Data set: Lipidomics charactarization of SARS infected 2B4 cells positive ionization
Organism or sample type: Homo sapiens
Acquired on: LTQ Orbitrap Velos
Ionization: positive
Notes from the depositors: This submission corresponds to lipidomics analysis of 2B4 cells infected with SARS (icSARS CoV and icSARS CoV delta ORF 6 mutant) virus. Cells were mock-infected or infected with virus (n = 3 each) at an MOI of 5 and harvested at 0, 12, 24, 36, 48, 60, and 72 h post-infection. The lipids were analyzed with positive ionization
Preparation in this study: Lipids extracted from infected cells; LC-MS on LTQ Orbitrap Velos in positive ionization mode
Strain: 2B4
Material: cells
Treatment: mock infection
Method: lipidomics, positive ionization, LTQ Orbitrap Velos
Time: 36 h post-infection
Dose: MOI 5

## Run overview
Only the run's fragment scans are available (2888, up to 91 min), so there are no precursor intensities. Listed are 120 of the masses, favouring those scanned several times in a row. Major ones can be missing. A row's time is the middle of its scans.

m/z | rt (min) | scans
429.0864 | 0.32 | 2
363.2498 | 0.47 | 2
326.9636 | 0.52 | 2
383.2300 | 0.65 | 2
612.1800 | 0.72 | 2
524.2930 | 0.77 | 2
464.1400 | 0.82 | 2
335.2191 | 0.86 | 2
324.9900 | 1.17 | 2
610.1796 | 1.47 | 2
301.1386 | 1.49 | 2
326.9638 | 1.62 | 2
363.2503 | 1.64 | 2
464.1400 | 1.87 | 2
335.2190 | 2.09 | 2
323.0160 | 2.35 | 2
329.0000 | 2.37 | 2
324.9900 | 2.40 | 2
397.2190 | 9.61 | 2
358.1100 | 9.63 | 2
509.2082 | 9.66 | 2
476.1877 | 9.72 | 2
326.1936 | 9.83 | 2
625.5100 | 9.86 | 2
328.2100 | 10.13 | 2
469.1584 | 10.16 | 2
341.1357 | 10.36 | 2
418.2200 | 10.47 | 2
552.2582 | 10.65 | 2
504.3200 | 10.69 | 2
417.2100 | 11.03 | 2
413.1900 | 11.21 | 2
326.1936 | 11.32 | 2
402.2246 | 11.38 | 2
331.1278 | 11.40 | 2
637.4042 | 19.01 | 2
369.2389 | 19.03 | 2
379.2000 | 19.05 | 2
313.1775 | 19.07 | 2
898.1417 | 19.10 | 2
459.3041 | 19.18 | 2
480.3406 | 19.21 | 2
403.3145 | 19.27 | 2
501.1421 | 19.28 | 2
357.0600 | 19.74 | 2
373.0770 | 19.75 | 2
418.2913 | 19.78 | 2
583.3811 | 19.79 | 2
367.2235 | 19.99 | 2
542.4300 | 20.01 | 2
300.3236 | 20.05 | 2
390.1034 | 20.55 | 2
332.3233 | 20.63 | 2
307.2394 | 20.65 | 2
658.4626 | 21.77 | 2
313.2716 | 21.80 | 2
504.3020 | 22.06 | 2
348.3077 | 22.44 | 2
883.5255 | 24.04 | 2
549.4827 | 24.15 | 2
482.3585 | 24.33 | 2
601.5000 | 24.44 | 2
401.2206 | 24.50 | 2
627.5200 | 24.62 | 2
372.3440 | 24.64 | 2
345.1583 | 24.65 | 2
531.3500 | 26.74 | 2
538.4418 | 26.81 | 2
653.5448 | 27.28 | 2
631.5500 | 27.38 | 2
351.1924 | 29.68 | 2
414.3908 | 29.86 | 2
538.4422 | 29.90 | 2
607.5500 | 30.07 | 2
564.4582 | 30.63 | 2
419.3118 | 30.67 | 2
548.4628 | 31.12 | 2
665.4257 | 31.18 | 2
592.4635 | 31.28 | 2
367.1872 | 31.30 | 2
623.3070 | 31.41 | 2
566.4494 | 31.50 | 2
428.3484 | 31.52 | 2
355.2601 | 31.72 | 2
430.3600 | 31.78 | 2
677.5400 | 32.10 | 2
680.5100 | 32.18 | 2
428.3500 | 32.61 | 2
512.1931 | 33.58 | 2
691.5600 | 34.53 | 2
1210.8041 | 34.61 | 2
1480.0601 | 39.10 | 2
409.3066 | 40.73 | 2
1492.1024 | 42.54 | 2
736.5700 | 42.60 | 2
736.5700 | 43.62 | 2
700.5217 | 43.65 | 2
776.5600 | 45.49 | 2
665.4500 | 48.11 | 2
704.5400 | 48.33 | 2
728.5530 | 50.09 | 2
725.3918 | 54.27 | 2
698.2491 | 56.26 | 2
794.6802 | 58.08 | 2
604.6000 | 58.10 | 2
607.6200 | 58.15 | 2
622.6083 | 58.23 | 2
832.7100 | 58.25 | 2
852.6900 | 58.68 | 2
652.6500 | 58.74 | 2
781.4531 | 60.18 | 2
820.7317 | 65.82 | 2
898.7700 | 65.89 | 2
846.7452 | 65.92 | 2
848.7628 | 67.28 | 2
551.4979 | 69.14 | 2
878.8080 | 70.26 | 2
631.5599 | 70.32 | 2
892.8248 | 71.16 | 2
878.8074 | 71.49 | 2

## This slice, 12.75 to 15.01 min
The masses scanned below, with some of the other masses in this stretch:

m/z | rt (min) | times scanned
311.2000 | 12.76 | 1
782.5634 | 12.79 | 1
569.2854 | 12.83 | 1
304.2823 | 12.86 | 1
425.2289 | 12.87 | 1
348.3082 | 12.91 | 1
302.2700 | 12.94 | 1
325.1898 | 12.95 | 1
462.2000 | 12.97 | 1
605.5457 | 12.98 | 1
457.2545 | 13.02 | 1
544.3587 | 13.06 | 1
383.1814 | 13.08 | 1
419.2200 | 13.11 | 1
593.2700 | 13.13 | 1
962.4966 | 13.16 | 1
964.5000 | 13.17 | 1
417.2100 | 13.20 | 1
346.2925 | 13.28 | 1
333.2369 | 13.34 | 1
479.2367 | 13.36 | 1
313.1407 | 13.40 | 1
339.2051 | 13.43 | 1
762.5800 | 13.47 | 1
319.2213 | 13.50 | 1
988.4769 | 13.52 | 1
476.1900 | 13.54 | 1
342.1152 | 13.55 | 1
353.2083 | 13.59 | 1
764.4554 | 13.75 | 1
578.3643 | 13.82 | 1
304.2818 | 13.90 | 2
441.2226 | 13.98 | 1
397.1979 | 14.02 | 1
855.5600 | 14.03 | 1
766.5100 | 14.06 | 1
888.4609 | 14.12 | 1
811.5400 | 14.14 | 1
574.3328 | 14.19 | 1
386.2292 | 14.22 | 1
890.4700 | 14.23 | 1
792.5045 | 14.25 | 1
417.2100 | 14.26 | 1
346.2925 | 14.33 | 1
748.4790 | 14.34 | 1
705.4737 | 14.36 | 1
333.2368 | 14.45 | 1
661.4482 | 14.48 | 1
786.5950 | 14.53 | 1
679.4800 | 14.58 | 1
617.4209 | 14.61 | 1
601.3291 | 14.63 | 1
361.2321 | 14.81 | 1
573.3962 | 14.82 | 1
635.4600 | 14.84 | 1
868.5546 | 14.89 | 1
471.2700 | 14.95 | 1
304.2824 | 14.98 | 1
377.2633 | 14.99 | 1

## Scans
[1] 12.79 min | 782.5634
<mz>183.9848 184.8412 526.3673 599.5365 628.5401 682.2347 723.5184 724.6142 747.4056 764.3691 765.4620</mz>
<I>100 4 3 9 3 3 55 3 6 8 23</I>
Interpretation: Tentative composition C44H81NO8P+. A better scan would help confirm this. Much of the strong signal is not assigned to this ion.

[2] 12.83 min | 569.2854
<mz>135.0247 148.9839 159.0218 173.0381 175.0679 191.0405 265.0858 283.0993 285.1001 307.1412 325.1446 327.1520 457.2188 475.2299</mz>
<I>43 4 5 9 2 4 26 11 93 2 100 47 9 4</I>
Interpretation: Tentative composition C36H41O6+. A better scan would help confirm this. Much of the strong signal is not assigned to this ion.

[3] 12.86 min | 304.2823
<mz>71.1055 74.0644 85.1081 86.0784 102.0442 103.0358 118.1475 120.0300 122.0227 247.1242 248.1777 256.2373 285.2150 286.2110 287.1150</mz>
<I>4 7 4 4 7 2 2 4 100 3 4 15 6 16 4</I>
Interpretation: Tentative composition C17H38NO3+.

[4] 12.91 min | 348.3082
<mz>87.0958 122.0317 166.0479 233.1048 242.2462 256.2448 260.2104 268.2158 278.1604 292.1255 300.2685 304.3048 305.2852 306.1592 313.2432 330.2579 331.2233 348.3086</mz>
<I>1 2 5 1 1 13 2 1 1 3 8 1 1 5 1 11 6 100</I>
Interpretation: The ion is C19H42NO4+. A better scan would help confirm this.

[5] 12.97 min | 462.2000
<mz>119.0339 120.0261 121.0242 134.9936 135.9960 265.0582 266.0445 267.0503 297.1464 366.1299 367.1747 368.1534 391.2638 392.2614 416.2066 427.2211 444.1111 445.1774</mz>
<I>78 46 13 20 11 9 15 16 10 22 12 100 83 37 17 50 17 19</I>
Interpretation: Tentative composition C26H28N3O5+. A better scan would help confirm this.

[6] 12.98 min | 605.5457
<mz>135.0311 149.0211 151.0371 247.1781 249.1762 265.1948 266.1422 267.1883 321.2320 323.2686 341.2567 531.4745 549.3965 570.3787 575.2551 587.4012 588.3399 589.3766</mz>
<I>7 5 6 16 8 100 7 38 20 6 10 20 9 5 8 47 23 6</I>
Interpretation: The ion is C39H73O4+. A better scan would help confirm this.

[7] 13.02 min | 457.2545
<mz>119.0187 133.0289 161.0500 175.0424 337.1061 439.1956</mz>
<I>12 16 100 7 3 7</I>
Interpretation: Tentative composition C27H37O6+. A better scan would help confirm this. Much of the strong signal is not assigned to this ion.

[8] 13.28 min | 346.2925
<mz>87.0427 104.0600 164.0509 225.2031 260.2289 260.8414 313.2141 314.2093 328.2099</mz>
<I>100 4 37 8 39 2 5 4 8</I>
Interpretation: The ion is C19H40NO4+. A better scan would help confirm this. Estimated probability 0.92.
Peak formulas, by exact mass: 87.0427 = C4H7O2+

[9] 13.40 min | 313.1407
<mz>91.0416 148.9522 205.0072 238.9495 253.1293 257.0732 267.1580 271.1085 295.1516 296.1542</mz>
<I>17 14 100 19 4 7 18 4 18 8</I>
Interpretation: The ion is C19H21O4+. A better scan would help confirm this. Much of the strong signal is not assigned to this ion.

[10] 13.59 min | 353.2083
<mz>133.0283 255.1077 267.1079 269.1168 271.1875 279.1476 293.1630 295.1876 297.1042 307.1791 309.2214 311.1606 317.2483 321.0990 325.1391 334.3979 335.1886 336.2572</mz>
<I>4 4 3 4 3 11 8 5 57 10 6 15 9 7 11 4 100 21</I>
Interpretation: Tentative composition C23H29O3+. A better scan would help confirm this. Much of the strong signal is not assigned to this ion.

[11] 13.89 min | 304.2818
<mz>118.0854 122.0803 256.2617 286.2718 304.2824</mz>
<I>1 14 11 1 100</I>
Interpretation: [M+H]+ of C17H37NO3; a weak lead is N,N-bis(2-hydroxyethyl)tridecan-1-amine oxide, CCCCCCCCCCCCC[N+]([O-])(CCO)CCO or something close to it. Estimated probability 0.52. Likely class: Organonitrogen compounds.
Chance of each structure for C17H37NO3 [M+H]+: N,N-bis(2-hydroxyethyl)tridecan-1-amine oxide, CCCCCCCCCCCCC[N+]([O-])(CCO)CCO, p=0.39 | other, p=0.61
Peak formulas, by exact mass: 304.2824 = C17H38NO3+ precursor | 286.2718 = C17H36NO2+ (loss of H2O) | 256.2617 = C16H34NO+ (loss of CH4O2) | 122.0803 = C4H12NO3+ | 118.0854 = C5H12NO2+

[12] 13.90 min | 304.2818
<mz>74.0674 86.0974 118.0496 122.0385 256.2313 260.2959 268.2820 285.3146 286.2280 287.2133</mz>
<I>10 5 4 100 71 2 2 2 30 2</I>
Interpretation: Tentative composition C17H38NO3+. A better scan would help confirm this. Much of the strong signal is not assigned to this ion.

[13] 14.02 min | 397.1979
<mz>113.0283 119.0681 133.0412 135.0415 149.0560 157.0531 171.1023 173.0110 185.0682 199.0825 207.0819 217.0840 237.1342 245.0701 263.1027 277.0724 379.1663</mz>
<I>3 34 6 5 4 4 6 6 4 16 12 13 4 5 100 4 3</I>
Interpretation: The ion is C24H29O5+. A better scan would help confirm this. Much of the strong signal is not assigned to this ion.

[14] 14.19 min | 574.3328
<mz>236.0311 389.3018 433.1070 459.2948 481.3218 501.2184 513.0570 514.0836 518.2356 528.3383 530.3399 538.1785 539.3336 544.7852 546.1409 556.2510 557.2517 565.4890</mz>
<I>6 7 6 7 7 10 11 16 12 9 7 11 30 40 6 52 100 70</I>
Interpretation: Tentative composition C32H48NO8+. This ion alone may not settle the call. Much of the strong signal is not assigned to this ion.

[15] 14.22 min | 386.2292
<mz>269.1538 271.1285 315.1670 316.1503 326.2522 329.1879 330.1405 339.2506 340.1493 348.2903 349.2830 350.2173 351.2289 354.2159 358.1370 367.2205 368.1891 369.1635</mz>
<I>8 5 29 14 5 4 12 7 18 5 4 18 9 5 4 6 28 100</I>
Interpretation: Tentative composition C23H32NO4+. A better scan would help confirm this. Much of the strong signal is not assigned to this ion.

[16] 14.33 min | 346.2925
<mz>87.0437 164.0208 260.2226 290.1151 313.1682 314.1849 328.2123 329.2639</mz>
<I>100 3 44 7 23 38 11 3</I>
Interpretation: Tentative composition C19H40NO4+. A better scan would help confirm this.

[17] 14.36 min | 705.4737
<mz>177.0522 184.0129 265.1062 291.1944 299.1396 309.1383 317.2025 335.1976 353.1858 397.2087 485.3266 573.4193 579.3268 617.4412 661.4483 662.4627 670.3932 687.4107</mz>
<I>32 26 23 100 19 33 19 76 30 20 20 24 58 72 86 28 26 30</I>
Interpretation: Tentative composition C37H69O12+. A better scan would help confirm this.

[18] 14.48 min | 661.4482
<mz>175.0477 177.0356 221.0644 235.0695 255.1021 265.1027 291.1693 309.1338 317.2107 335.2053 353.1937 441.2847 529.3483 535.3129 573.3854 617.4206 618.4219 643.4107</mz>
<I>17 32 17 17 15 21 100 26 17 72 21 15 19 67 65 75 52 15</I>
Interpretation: Tentative composition C35H65O11+. A better scan would help confirm this.

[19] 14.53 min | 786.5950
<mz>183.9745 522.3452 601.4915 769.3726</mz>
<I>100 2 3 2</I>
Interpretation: Tentative composition C44H85NO8P+. A better scan would help confirm this. Estimated probability 0.71.

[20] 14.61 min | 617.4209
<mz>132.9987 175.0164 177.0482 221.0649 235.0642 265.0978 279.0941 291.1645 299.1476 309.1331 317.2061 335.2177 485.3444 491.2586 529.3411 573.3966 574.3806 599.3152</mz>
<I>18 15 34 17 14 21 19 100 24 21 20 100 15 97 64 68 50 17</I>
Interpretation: The ion is C33H61O10+. A better scan would help confirm this. Much of the strong signal is not assigned to this ion.

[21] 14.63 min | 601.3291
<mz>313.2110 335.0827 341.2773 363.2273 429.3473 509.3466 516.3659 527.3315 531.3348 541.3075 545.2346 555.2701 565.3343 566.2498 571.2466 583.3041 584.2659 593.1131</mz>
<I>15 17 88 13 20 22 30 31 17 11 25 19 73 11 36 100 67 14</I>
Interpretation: Tentative composition C32H50NaO9+.

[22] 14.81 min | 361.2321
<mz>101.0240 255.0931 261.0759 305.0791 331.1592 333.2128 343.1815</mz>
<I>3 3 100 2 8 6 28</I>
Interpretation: Tentative composition C20H34NaO4+. This ion alone may not settle the call. Much of the strong signal is not assigned to this ion.

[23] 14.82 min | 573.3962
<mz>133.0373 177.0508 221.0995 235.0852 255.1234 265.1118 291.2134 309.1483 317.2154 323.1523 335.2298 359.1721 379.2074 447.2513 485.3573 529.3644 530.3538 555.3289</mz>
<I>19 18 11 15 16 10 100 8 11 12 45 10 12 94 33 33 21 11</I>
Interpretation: Tentative composition C31H57O9+. A better scan would help confirm this. Much of the strong signal is not assigned to this ion.

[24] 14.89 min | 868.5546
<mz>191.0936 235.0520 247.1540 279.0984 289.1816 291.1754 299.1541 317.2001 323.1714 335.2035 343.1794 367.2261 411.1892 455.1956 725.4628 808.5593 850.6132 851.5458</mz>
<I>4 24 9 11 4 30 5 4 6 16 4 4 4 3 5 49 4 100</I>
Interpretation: The ion is C43H82NO16+. A better scan would help confirm this.

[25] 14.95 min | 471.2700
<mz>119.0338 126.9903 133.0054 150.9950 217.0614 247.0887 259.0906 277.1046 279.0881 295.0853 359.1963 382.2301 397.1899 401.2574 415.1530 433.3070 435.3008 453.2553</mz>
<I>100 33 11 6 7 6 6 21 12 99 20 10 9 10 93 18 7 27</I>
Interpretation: Tentative composition C28H39O6+. Much of the strong signal is not assigned to this ion.

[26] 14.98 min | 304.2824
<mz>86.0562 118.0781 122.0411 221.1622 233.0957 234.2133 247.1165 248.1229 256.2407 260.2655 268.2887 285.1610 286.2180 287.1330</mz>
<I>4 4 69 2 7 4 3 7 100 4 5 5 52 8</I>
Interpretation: Tentative composition C17H38NO3+. A better scan would help confirm this.

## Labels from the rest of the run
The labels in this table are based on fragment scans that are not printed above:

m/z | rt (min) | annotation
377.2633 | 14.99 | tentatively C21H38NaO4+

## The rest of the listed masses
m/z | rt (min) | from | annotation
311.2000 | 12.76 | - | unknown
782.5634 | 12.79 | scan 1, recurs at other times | tentatively C44H81NO8P+ (the spectrum may be mixed) (perhaps background, or a peak's tail)
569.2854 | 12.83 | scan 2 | tentatively C36H41O6+ (the spectrum may be mixed)
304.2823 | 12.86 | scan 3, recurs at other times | tentatively C17H38NO3+ (perhaps background, or a peak's tail)
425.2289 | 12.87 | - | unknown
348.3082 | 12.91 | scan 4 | probably C19H42NO4+
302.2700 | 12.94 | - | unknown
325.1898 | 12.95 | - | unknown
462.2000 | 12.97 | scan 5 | tentatively C26H28N3O5+
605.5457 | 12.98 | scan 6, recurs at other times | probably C39H73O4+ (perhaps background, or a peak's tail)
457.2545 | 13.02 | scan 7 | tentatively C27H37O6+ (the spectrum may be mixed)
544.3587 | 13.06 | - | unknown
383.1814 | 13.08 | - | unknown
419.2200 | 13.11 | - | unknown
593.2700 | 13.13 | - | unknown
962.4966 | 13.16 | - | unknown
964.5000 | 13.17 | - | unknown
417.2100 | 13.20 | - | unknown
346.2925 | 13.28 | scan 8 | probably C19H40NO4+
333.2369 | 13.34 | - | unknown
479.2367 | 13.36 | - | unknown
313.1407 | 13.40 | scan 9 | probably C19H21O4+ (the spectrum may be mixed)
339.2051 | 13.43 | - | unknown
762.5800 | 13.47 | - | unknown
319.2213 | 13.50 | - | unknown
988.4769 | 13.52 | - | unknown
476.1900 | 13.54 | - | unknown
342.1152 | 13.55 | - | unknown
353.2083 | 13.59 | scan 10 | tentatively C23H29O3+ (the spectrum may be mixed)
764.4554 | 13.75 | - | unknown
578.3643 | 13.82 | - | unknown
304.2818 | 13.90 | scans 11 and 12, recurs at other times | tentatively N,N-bis(2-hydroxyethyl)tridecan-1-amine oxide or an isomer, C17H37NO3 [M+H]+, usually a lab contaminant (perhaps background, or a peak's tail)
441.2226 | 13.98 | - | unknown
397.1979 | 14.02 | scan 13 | probably C24H29O5+ (the spectrum may be mixed)
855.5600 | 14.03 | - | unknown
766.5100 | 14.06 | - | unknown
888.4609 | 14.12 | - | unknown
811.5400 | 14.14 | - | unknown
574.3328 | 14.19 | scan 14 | tentatively C32H48NO8+ (the spectrum may be mixed)
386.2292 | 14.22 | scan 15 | tentatively C23H32NO4+ (the spectrum may be mixed)
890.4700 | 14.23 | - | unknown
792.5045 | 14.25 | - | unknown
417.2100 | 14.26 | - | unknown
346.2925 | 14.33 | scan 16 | tentatively C19H40NO4+
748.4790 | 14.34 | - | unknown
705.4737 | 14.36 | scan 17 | tentatively C37H69O12+
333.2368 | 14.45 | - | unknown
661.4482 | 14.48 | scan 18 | tentatively C35H65O11+
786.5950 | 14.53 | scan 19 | tentatively C44H85NO8P+
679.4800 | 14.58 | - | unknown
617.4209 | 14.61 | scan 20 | probably C33H61O10+ (the spectrum may be mixed)
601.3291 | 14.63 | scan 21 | tentatively C32H50NaO9+
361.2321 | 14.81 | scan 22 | tentatively C20H34NaO4+ (the spectrum may be mixed)
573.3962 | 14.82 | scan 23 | tentatively C31H57O9+ (the spectrum may be mixed)
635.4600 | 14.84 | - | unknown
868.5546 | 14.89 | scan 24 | probably C43H82NO16+
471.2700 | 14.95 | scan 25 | tentatively C28H39O6+ (the spectrum may be mixed)
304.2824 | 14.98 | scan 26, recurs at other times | tentatively C17H38NO3+ (perhaps background, or a peak's tail)